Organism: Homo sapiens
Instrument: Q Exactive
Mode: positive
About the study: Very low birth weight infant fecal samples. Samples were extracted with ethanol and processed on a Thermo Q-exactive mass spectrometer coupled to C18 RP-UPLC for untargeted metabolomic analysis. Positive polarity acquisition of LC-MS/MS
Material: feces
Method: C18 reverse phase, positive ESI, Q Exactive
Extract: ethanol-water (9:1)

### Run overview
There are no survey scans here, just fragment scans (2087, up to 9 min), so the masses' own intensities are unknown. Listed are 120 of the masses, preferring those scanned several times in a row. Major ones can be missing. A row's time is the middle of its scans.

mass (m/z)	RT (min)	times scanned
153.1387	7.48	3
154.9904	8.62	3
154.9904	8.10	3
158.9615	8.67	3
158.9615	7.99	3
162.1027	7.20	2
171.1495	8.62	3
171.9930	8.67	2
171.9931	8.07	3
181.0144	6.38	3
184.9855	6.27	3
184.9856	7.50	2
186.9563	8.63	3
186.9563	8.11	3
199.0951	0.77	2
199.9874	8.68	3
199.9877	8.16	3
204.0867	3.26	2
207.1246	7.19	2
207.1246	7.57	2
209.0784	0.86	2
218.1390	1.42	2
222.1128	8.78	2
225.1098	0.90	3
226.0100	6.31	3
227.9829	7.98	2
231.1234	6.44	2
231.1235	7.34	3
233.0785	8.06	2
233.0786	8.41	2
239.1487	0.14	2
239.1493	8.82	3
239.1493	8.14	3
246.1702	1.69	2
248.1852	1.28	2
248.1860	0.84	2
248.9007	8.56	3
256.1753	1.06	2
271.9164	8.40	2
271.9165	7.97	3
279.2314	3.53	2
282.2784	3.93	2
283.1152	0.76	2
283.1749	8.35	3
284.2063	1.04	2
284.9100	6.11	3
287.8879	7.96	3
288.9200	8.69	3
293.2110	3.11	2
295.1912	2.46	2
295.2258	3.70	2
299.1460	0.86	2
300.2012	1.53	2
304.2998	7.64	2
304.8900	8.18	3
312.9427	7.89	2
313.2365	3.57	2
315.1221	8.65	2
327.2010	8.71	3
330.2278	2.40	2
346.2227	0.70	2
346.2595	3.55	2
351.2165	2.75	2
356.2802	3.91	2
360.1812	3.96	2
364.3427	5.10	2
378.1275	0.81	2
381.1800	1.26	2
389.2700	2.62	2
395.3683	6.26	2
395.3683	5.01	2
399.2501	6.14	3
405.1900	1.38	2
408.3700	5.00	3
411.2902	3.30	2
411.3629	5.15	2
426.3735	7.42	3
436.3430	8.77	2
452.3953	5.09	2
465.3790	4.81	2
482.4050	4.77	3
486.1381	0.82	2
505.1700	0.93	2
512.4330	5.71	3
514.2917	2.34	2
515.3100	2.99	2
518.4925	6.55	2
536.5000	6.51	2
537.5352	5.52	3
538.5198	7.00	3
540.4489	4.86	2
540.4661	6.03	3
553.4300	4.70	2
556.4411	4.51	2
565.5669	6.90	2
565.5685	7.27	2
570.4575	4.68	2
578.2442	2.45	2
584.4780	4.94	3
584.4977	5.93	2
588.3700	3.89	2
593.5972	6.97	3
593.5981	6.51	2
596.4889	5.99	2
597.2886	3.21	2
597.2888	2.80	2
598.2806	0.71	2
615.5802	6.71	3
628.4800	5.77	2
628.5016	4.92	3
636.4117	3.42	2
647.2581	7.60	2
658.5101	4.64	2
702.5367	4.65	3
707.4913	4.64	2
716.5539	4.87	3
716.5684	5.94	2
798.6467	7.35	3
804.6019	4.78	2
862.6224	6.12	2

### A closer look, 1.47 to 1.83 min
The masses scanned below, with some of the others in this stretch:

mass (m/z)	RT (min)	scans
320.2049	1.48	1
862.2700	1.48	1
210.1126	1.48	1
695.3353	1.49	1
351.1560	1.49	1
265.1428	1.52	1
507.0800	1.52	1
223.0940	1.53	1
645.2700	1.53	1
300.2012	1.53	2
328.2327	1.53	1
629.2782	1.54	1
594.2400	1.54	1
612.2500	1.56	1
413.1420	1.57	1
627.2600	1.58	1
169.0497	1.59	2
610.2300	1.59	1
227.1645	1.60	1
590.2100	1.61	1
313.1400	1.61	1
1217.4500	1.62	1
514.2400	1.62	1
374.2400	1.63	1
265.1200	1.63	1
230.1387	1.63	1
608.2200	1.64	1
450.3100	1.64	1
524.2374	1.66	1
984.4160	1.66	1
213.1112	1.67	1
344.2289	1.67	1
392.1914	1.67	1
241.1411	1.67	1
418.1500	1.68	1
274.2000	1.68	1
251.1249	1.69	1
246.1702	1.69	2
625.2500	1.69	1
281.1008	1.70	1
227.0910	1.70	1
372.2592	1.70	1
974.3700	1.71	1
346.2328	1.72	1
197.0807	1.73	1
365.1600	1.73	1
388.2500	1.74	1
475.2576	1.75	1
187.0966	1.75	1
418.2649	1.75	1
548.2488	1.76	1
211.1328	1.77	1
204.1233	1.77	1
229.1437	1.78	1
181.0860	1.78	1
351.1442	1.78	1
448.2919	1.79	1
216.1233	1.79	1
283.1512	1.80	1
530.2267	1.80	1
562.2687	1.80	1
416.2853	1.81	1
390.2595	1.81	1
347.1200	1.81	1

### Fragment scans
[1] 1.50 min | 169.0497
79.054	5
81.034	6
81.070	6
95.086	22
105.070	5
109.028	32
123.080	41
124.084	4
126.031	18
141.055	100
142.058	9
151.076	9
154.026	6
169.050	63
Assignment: The ion is C8H9O4+. Confidence 1.00.
Annotated peaks:
79.054 C6H7+ (C2H2O4 lost)
81.034 C5H5O+ (C3H4O3 lost)
81.070 C6H9+ (C2O4 lost)
109.028 C6H5O2+ (C2H4O2 lost)
126.031 C6H6O3+•
141.055 C7H9O3+ (CO lost)
169.050 precursor

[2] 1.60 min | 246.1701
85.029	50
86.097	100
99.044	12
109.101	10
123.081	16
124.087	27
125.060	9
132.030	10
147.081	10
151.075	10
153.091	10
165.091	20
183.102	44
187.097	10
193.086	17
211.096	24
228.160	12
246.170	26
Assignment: The ion is C12H24NO4+. Confidence 0.99.
Annotated peaks:
85.029 C4H5O2+ (C8H19NO2 lost)
99.044 C5H7O2+ (C7H17NO2 lost)
109.101 C8H13+ (C4H11NO4 lost)
123.081 C8H11O+
125.060 C7H9O2+
147.081 C10H11O+
151.075 C9H11O2+
153.091 C9H13O2+
165.091 C10H13O2+
183.102 C10H15O3+
187.097 C9H15O4+ (C3H9N lost)
228.160 C12H22NO3+ (H2O lost)
246.170 precursor

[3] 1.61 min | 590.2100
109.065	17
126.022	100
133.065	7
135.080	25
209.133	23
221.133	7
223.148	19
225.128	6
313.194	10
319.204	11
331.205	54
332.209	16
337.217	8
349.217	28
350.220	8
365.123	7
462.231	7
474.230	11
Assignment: The ion is C26H40NO10S2+. Confidence 0.99.
Annotated peaks:
109.065 C7H9O+
126.022 C2H8NO3S+
133.065 C9H9O+
135.080 C9H11O+
209.133 C16H17+
221.133 C17H17+
223.148 C17H19+
225.128 C16H17O+
313.194 C24H25+
319.204 C23H27O+
331.205 C24H27O+
337.217 C23H29O2+
349.217 C24H29O2+
474.230 C23H38O8S+•

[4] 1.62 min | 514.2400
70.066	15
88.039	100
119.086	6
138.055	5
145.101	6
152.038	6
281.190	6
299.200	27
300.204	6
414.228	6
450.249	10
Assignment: Small ions: 145.101 C11H13+, 119.086 C9H11+, 88.039 C3H6NO2+, 70.066 C4H8N+. No confident formula. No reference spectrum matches.

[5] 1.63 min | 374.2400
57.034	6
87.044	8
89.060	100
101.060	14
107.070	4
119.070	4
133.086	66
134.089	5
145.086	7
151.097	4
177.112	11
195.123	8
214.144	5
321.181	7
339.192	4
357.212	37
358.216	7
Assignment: Ion C15H36NO9+, likely [M+NH4]+ of C15H32O9; structure open. Confidence 0.96.
Possible structures for C15H32O9 [M+NH4]+ (probability):
1,3-bis[2-[2-(2-hydroxyethoxy)ethoxy]ethoxy]propan-2-ol, OCCOCCOCCOCC(O)COCCOCCOCCO: 0.32
OCCOCCOCC(COCCOCCO)OCCOCCO: 0.07
OCCOCCOCCOCCOCCOCCOCC(O)CO: 0.04
other: 0.57
Annotated peaks:
57.034 C3H5O+
87.044 C4H7O2+
89.060 C4H9O2+
101.060 C5H9O2+
107.070 C4H11O3+
119.070 C5H11O3+
133.086 C6H13O3+
145.086 C7H13O3+
151.097 C6H15O4+
177.112 C8H17O4+
195.123 C8H19O5+ (C7H17NO4 lost)
357.212 C15H33O9+ (NH3 lost)

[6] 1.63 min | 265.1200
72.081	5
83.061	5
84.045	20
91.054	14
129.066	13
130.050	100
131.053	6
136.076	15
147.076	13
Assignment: Neutral formula C13H16N2O4 ([M+H]+); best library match Phenylacetylglutamine, SMILES NC(=O)CCC(NC(=O)Cc1ccccc1)C(=O)O.
Annotated peaks:
83.061 C4H7N2+ (C9H10O4 lost)
84.045 C4H6NO+ (C9H11NO3 lost)
91.054 C7H7+ benzyl/tropylium
129.066 C5H9N2O2+ (C8H8O2 lost)
130.050 C5H8NO3+ (*C(CCC(N)=O)C(=O)O)
136.076 C8H10NO+ (*NC(=O)Cc1ccccc1)
147.076 C5H11N2O3+ (*NC(CCC(N)=O)C(=O)O)

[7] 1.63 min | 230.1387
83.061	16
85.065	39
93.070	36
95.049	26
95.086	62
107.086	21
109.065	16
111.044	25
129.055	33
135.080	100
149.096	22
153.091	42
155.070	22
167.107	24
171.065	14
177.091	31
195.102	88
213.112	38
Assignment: The ion is C11H20NO4+. Confidence 1.00.
Annotated peaks:
85.065 C5H9O+ (C6H11NO3 lost)
93.070 C7H9+ (C4H11NO4 lost)
95.049 C6H7O+ (C5H13NO3 lost)
95.086 C7H11+ (C4H9NO4 lost)
107.086 C8H11+ (C3H9NO4 lost)
109.065 C7H9O+ (C4H11NO3 lost)
111.044 C6H7O2+ (C5H13NO2 lost)
129.055 C6H9O3+ (C5H11NO lost)
135.080 C9H11O+
149.096 C10H13O+
153.091 C9H13O2+ (C2H7NO2 lost)
155.070 C8H11O3+ (C3H9NO lost)
167.107 C10H15O2+ (CH5NO2 lost)
171.065 C8H11O4+ (C3H9N lost)
177.091 C11H13O2+ (2 H2O + NH3 lost)
195.102 C11H15O3+ (H2O + NH3 lost)
213.112 C11H17O4+ (NH3 lost)

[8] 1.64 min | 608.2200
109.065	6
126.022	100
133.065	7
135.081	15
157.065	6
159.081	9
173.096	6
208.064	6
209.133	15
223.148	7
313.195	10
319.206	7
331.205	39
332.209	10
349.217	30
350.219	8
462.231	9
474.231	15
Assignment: Ion C26H42NO11S2+, likely [M+H]+ of C26H41NO11S2; structure open. Confidence 0.93. Class: Steroids and steroid derivatives.
Annotated peaks:
109.065 C7H9O+
126.022 C2H8NO3S+
133.065 C9H9O+
135.081 C9H11O+
157.065 C11H9O+
159.081 C11H11O+
173.096 C12H13O+
208.064 C7H14NO4S+
209.133 C16H17+
223.148 C17H19+
313.195 C24H25+
319.206 C23H27O+
331.205 C24H27O+
349.217 C24H29O2+

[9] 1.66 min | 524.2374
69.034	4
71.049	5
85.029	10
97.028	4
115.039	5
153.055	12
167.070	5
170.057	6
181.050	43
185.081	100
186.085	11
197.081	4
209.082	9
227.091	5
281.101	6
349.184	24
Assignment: Ion C22H38NO13+, likely [M+NH4]+ of C22H34O13; structure open. Confidence 0.92.
Annotated peaks:
69.034 C4H5O+
71.049 C4H7O+
85.029 C4H5O2+
97.028 C5H5O2+
115.039 C5H7O3+
153.055 C8H9O3+
167.070 C9H11O3+
181.050 C9H9O4+
185.081 C9H13O4+
197.081 C10H13O4+
209.082 C11H13O4+
227.091 C11H15O5+
281.101 C14H17O6+

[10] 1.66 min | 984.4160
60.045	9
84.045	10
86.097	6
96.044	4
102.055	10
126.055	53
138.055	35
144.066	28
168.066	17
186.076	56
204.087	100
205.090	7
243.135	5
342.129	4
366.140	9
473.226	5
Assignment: Small ions: 144.066 C6H10NO3+, 102.055 C4H8NO2+, 86.097 C5H12N+, 84.045 C4H6NO+, 60.045 C2H6NO+. No confident formula. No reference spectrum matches.

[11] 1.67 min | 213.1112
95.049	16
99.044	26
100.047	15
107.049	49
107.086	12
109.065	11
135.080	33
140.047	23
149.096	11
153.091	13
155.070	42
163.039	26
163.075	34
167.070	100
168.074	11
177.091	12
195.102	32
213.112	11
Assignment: Ion C11H17O4+, likely [M+H]+ of C11H16O4; structure open. Confidence 0.97.
Annotated peaks:
95.049 C6H7O+ (C5H10O3 lost)
99.044 C5H7O2+ (C6H10O2 lost)
107.049 C7H7O+ (C4H10O3 lost)
107.086 C8H11+ (C3H6O4 lost)
109.065 C7H9O+ (C4H8O3 lost)
135.080 C9H11O+ (C2H6O3 lost)
140.047 C7H8O3+•
149.096 C10H13O+ (CH2O2 + H2O lost)
153.091 C9H13O2+ (C2H4O2 lost)
155.070 C8H11O3+ (C3H6O lost)
163.075 C10H11O2+
167.070 C9H11O3+ (C2H6O lost)
177.091 C11H13O2+ (2 H2O lost)
195.102 C11H15O3+ (H2O lost)
213.112 precursor

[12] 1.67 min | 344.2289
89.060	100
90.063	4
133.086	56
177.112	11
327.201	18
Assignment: C14H30O8, seen as [M+NH4]+; assigned to heptaethylene glycol, OCCOCCOCCOCCOCCOCCOCCO. Confidence 0.96.
Possible structures for C14H30O8 [M+NH4]+ (probability):
heptaethylene glycol, OCCOCCOCCOCCOCCOCCOCCO: 0.96
other: 0.04
Annotated peaks:
89.060 C4H9O2+ (*CCOCCO)
133.086 C6H13O3+ (*CCOCCOCCO)
177.112 C8H17O4+ (*CCOCCOCCOCCO)
327.201 C14H31O8+ (NH3 lost)

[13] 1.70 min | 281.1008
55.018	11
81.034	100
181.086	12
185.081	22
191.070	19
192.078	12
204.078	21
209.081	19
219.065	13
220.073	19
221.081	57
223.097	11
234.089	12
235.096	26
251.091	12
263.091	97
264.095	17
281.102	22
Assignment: The ion is C14H17O6+. Confidence 0.99.
Annotated peaks:
55.018 C3H3O+
81.034 C5H5O+
181.086 C10H13O3+ (C4H4O3 lost)
185.081 C9H13O4+ (C5H4O2 lost)
191.070 C11H11O3+ (C3H6O3 lost)
192.078 C11H12O3+•
204.078 C12H12O3+•
209.081 C11H13O4+ (C3H4O2 lost)
219.065 C12H11O4+ (C2H6O2 lost)
220.073 C12H12O4+•
221.081 C12H13O4+ (C2H4O2 lost)
223.097 C12H15O4+ (C2H2O2 lost)
234.089 C13H14O4+•
235.096 C13H15O4+ (CH2O2 lost)
251.091 C13H15O5+ (CH2O lost)
263.091 C14H15O5+ (H2O lost)
281.102 precursor

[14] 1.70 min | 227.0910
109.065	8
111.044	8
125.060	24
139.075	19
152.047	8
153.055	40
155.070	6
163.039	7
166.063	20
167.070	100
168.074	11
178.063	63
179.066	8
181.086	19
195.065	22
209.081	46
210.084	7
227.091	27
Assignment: The ion is C11H15O5+. Confidence 1.00.
Annotated peaks:
109.065 C7H9O+ (C4H6O4 lost)
111.044 C6H7O2+ (C5H8O3 lost)
125.060 C7H9O2+ (C4H6O3 lost)
139.075 C8H11O2+ (C3H4O3 lost)
153.055 C8H9O3+ (C3H6O2 lost)
155.070 C8H11O3+ (C3H4O2 lost)
163.039 C9H7O3+
166.063 C9H10O3+•
167.070 C9H11O3+ (C2H4O2 lost)
178.063 C10H10O3+•
181.086 C10H13O3+ (CH2O2 lost)
195.065 C10H11O4+ (CH4O lost)
209.081 C11H13O4+ (H2O lost)
227.091 precursor

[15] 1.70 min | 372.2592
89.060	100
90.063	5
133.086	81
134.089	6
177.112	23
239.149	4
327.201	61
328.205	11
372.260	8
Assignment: Ion C16H38NO8+, likely [M+NH4]+ of C16H34O8; structure open. Confidence 0.95. Class: Organooxygen compounds.
Possible structures for C16H34O8 [M+NH4]+ (probability):
CCOCCOCCOCCOCCOCCOCCOCCO: 0.20
other: 0.80
Annotated peaks:
89.060 C4H9O2+
133.086 C6H13O3+
177.112 C8H17O4+
239.149 C10H23O6+ (C6H15NO2 lost)
327.201 C14H31O8+ (C2H7N lost)
372.260 precursor

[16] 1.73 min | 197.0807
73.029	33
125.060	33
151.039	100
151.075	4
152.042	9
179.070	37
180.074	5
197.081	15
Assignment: The ion is C10H13O4+. Confidence 1.00.
Annotated peaks:
73.029 C3H5O2+ (C7H8O2 lost)
125.060 C7H9O2+ (C3H4O2 lost)
151.039 C8H7O3+ (C2H6O lost)
151.075 C9H11O2+ (CH2O2 lost)
179.070 C10H11O3+ (H2O lost)
197.081 precursor

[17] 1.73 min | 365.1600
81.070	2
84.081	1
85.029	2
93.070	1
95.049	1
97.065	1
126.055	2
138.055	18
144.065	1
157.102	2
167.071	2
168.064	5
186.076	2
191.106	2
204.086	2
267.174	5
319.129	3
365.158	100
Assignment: Appears at about the same time as scan 12, and together they fit one molecule, C14H30O8, as [M+NH4]+ there and [M+K]+ here. Going by this scan only: Small ions: 157.102 C12H13+, 144.065 C6H10NO3+, 93.070 C7H9+, 85.029 C4H5O2+, 84.081 C5H10N+, 81.070 C6H9+. No confident formula. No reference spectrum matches.

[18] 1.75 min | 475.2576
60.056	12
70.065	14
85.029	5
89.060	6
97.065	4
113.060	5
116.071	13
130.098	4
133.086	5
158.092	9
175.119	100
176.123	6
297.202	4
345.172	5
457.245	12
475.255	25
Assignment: Small ions: 116.071 C5H10NO2+, 89.060 C4H9O2+, 70.065 C4H8N+. Candidate ion formulas, none certain: C21H39N4O6S+, score 0.13. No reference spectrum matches.

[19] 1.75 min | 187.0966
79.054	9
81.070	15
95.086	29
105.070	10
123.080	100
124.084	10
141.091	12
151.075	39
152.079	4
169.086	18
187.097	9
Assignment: The ion is C9H15O4+. Confidence 1.00.
Annotated peaks:
79.054 C6H7+ (C3H8O4 lost)
81.070 C6H9+ (C3H6O4 lost)
95.086 C7H11+ (C2H4O4 lost)
105.070 C8H9+
123.080 C8H11O+ (CH2O2 + H2O lost)
141.091 C8H13O2+ (CH2O2 lost)
151.075 C9H11O2+ (2 H2O lost)
169.086 C9H13O3+ (H2O lost)
187.097 precursor

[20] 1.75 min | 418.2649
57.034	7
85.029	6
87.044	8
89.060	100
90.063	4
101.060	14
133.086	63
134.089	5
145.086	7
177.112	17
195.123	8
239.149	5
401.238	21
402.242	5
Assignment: Ion C17H40NO10+, likely [M+NH4]+ of C17H36O10; structure open. Confidence 0.96.
Possible structures for C17H36O10 [M+NH4]+ (probability):
OCCOCCOCCOCCOCCOCC(O)COCCOCCO (in silico): 0.08
OCCOCCOCCOCCOCC(O)COCCOCCOCCO (in silico): 0.07
other: 0.85
Annotated peaks:
57.034 C3H5O+
85.029 C4H5O2+
87.044 C4H7O2+
89.060 C4H9O2+
101.060 C5H9O2+
133.086 C6H13O3+
145.086 C7H13O3+
177.112 C8H17O4+
195.123 C8H19O5+
239.149 C10H23O6+ (C7H17NO4 lost)
401.238 C17H37O10+ (NH3 lost)

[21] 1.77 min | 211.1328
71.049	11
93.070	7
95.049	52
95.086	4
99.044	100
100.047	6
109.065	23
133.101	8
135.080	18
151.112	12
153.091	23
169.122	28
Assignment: The ion is C12H19O3+. Confidence 1.00.
Annotated peaks:
71.049 C4H7O+ (C8H12O2 lost)
93.070 C7H9+ (C5H10O3 lost)
95.049 C6H7O+ (C6H12O2 lost)
95.086 C7H11+ (C5H8O3 lost)
99.044 C5H7O2+ (C7H12O lost)
109.065 C7H9O+ (C5H10O2 lost)
133.101 C10H13+ (C2H6O3 lost)
135.080 C9H11O+ (C3H8O2 lost)
151.112 C10H15O+ (C2H4O2 lost)
153.091 C9H13O2+ (C3H6O lost)
169.122 C10H17O2+ (C2H2O lost)

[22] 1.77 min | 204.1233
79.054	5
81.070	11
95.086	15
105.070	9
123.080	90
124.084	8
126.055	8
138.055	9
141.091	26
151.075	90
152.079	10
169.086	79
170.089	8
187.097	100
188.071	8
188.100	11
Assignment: The ion is C9H18NO4+. Confidence 1.00.
Annotated peaks:
79.054 C6H7+
81.070 C6H9+ (C3H9NO4 lost)
95.086 C7H11+ (C2H7NO4 lost)
105.070 C8H9+
123.080 C8H11O+
141.091 C8H13O2+ (CH5NO2 lost)
151.075 C9H11O2+ (2 H2O + NH3 lost)
169.086 C9H13O3+ (H2O + NH3 lost)
187.097 C9H15O4+ (NH3 lost)

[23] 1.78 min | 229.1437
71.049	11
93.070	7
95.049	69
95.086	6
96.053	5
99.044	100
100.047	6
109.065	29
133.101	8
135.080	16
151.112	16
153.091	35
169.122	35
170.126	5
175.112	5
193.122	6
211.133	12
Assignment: Ion C12H21O4+, likely [M+H]+ of C12H20O4; structure open. Confidence 0.96.
Annotated peaks:
71.049 C4H7O+ (C8H14O3 lost)
93.070 C7H9+ (C5H12O4 lost)
95.049 C6H7O+ (C6H14O3 lost)
95.086 C7H11+ (C5H10O4 lost)
99.044 C5H7O2+ (C7H14O2 lost)
109.065 C7H9O+ (C5H12O3 lost)
133.101 C10H13+
135.080 C9H11O+
151.112 C10H15O+ (C2H6O3 lost)
153.091 C9H13O2+ (C3H8O2 lost)
169.122 C10H17O2+ (C2H4O2 lost)
175.112 C12H15O+ (3 H2O lost)
193.122 C12H17O2+ (2 H2O lost)
211.133 C12H19O3+ (H2O lost)

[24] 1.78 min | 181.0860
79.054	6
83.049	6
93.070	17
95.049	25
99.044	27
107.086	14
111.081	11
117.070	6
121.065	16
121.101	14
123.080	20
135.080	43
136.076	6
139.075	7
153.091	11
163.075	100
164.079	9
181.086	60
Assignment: The ion is C10H13O3+. Confidence 1.00.
Annotated peaks:
79.054 C6H7+ (C4H6O3 lost)
83.049 C5H7O+ (C5H6O2 lost)
93.070 C7H9+ (C3H4O3 lost)
95.049 C6H7O+ (C4H6O2 lost)
99.044 C5H7O2+ (C5H6O lost)
107.086 C8H11+ (C2H2O3 lost)
111.081 C7H11O+ (C3H2O2 lost)
117.070 C9H9+ (CH2O2 + H2O lost)
121.065 C8H9O+ (C2H4O2 lost)
123.080 C8H11O+ (C2H2O2 lost)
135.080 C9H11O+ (CH2O2 lost)
139.075 C8H11O2+ (C2H2O lost)
153.091 C9H13O2+ (CO lost)
163.075 C10H11O2+ (H2O lost)
181.086 precursor

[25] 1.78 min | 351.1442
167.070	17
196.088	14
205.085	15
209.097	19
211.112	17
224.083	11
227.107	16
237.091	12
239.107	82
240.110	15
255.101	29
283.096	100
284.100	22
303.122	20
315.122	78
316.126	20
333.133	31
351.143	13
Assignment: The ion is best explained as C18H23O7+.
Annotated peaks:
167.070 C9H11O3+ (C9H12O4 lost)
196.088 C14H12O+•
205.085 C12H13O3+ (C6H10O4 lost)
209.097 C15H13O+
211.112 C15H15O+ (C3H8O6 lost)
224.083 C15H12O2+•
227.107 C15H15O2+ (C3H8O5 lost)
237.091 C16H13O2+
239.107 C16H15O2+
255.101 C16H15O3+
283.096 C17H15O4+
303.122 C17H19O5+ (CH4O2 lost)
315.122 C18H19O5+ (2 H2O lost)
333.133 C18H21O6+ (H2O lost)
351.143 precursor

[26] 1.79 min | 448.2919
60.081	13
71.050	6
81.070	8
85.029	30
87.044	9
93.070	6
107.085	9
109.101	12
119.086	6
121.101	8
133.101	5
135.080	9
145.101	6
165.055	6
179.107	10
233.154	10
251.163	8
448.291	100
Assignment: Small ions: 145.101 C11H13+, 133.101 C10H13+, 119.086 C9H11+, 109.101 C8H13+, 107.085 C8H11+, 93.070 C7H9+, 87.044 C4H7O2+, 85.029 C4H5O2+, 81.070 C6H9+, 71.050 C4H7O+, 60.081 C3H10N+. Candidate ion formulas, none certain: C22H42NO8+, score 0.28. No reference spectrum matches.

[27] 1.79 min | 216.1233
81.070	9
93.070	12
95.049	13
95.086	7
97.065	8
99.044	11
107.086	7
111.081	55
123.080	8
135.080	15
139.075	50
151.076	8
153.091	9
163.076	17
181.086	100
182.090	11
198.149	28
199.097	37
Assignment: The ion is C10H18NO4+. Confidence 1.00.
Annotated peaks:
81.070 C6H9+ (C4H9NO4 lost)
93.070 C7H9+ (C3H9NO4 lost)
95.049 C6H7O+ (C4H11NO3 lost)
95.086 C7H11+ (C3H7NO4 lost)
97.065 C6H9O+ (C4H9NO3 lost)
99.044 C5H7O2+ (C5H11NO2 lost)
107.086 C8H11+ (C2H7NO4 lost)
111.081 C7H11O+ (C3H7NO3 lost)
123.080 C8H11O+ (C2H7NO3 lost)
135.080 C9H11O+
139.075 C8H11O2+ (C2H7NO2 lost)
151.076 C9H11O2+
153.091 C9H13O2+ (CH5NO2 lost)
163.076 C10H11O2+ (2 H2O + NH3 lost)
181.086 C10H13O3+ (H2O + NH3 lost)
199.097 C10H15O4+ (NH3 lost)

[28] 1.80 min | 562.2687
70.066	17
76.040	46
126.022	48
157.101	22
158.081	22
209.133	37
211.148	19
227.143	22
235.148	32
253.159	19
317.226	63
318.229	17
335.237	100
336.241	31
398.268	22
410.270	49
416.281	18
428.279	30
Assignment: Small ions: 157.101 C12H13+, 76.040 C2H6NO2+, 70.066 C4H8N+. No confident formula. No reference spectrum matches.

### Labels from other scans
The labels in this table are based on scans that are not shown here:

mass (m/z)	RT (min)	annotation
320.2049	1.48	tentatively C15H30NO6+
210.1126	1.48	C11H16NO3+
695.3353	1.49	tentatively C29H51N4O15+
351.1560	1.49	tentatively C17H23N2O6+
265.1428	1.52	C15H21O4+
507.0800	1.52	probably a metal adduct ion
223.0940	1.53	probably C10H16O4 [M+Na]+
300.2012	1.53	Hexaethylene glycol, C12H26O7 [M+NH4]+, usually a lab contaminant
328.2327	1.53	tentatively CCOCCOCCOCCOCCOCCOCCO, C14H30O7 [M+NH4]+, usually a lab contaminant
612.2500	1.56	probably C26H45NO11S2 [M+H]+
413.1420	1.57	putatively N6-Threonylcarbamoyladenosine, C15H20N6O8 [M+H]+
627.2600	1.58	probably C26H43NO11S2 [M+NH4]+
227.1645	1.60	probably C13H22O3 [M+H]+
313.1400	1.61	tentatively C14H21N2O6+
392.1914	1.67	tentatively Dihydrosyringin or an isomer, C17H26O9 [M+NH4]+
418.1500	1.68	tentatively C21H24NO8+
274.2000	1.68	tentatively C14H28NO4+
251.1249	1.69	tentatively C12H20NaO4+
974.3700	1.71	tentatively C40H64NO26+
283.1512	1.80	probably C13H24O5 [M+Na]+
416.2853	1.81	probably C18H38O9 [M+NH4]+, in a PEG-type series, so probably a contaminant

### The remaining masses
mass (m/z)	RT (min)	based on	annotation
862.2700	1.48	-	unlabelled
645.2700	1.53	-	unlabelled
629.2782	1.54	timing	probably [M+NH4]+ of the molecule that gives 612.2500 (C26H45NO11S2)
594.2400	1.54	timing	probably [M+H-H2O]+ of the molecule that gives 612.2500 (C26H45NO11S2)
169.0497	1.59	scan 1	C8H9O4+
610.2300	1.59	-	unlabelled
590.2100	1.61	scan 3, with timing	probably [M+H-H2O]+ of the molecule that gives 608.2200 (C26H41NO11S2)
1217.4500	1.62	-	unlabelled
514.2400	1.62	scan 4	unlabelled
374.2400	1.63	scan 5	probably C15H32O9 [M+NH4]+
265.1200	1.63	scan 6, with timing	putatively Phenylacetylglutamine, C13H16N2O4 [M+H]+, though it may just be [M+K]+ of the molecule that gives 227.1645 (C13H22O3)
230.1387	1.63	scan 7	C11H20NO4+
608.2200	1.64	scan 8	probably C26H41NO11S2 [M+H]+
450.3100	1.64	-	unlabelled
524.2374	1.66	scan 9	probably C22H34O13 [M+NH4]+
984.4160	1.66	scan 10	unlabelled
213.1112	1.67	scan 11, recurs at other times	probably C11H16O4 [M+H]+ (perhaps background, or a peak's tail)
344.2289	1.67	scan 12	heptaethylene glycol, C14H30O8 [M+NH4]+, usually a lab contaminant
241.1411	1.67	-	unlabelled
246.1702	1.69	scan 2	C12H24NO4+
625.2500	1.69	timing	probably [M+NH4]+ of the molecule that gives 608.2200 (C26H41NO11S2)
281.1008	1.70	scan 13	C14H17O6+
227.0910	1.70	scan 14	C11H15O5+
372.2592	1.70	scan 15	probably C16H34O8 [M+NH4]+, in a PEG-type series, so probably a contaminant
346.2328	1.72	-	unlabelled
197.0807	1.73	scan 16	C10H13O4+
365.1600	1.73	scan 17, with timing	probably [M+K]+ of the molecule that gives 344.2289 (heptaethylene glycol), usually a lab contaminant
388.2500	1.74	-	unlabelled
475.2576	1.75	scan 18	unlabelled
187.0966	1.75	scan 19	C9H15O4+
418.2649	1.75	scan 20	probably C17H36O10 [M+NH4]+
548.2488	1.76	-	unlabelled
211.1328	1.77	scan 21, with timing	probably [M+H-H2O]+ of the molecule that gives 229.1437 (C12H20O4)
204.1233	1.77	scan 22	C9H18NO4+
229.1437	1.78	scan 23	probably C12H20O4 [M+H]+
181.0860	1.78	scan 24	C10H13O3+
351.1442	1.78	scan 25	C18H23O7+
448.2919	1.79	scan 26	unlabelled
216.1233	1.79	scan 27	C10H18NO4+
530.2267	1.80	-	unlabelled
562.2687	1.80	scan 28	unlabelled
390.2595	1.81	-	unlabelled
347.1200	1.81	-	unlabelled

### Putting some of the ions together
- At 1.56 min, 3 masses probably come from one molecule, C26H45NO11S2: 612.2500 [M+H]+, 629.2782 [M+NH4]+ and 594.2400 [M+H-H2O]+.
- At 1.64 min, 3 masses probably come from one molecule, C26H41NO11S2: 608.2200 [M+H]+, 625.2500 [M+NH4]+ and 590.2100 [M+H-H2O]+.
- At 1.67 min, 2 masses probably come from one molecule, heptaethylene glycol (C14H30O8), usually a lab contaminant: 344.2289 [M+NH4]+ and 365.1600 [M+K]+.
- At 1.78 min, 2 masses probably come from one molecule, C12H20O4: 229.1437 [M+H]+ and 211.1328 [M+H-H2O]+.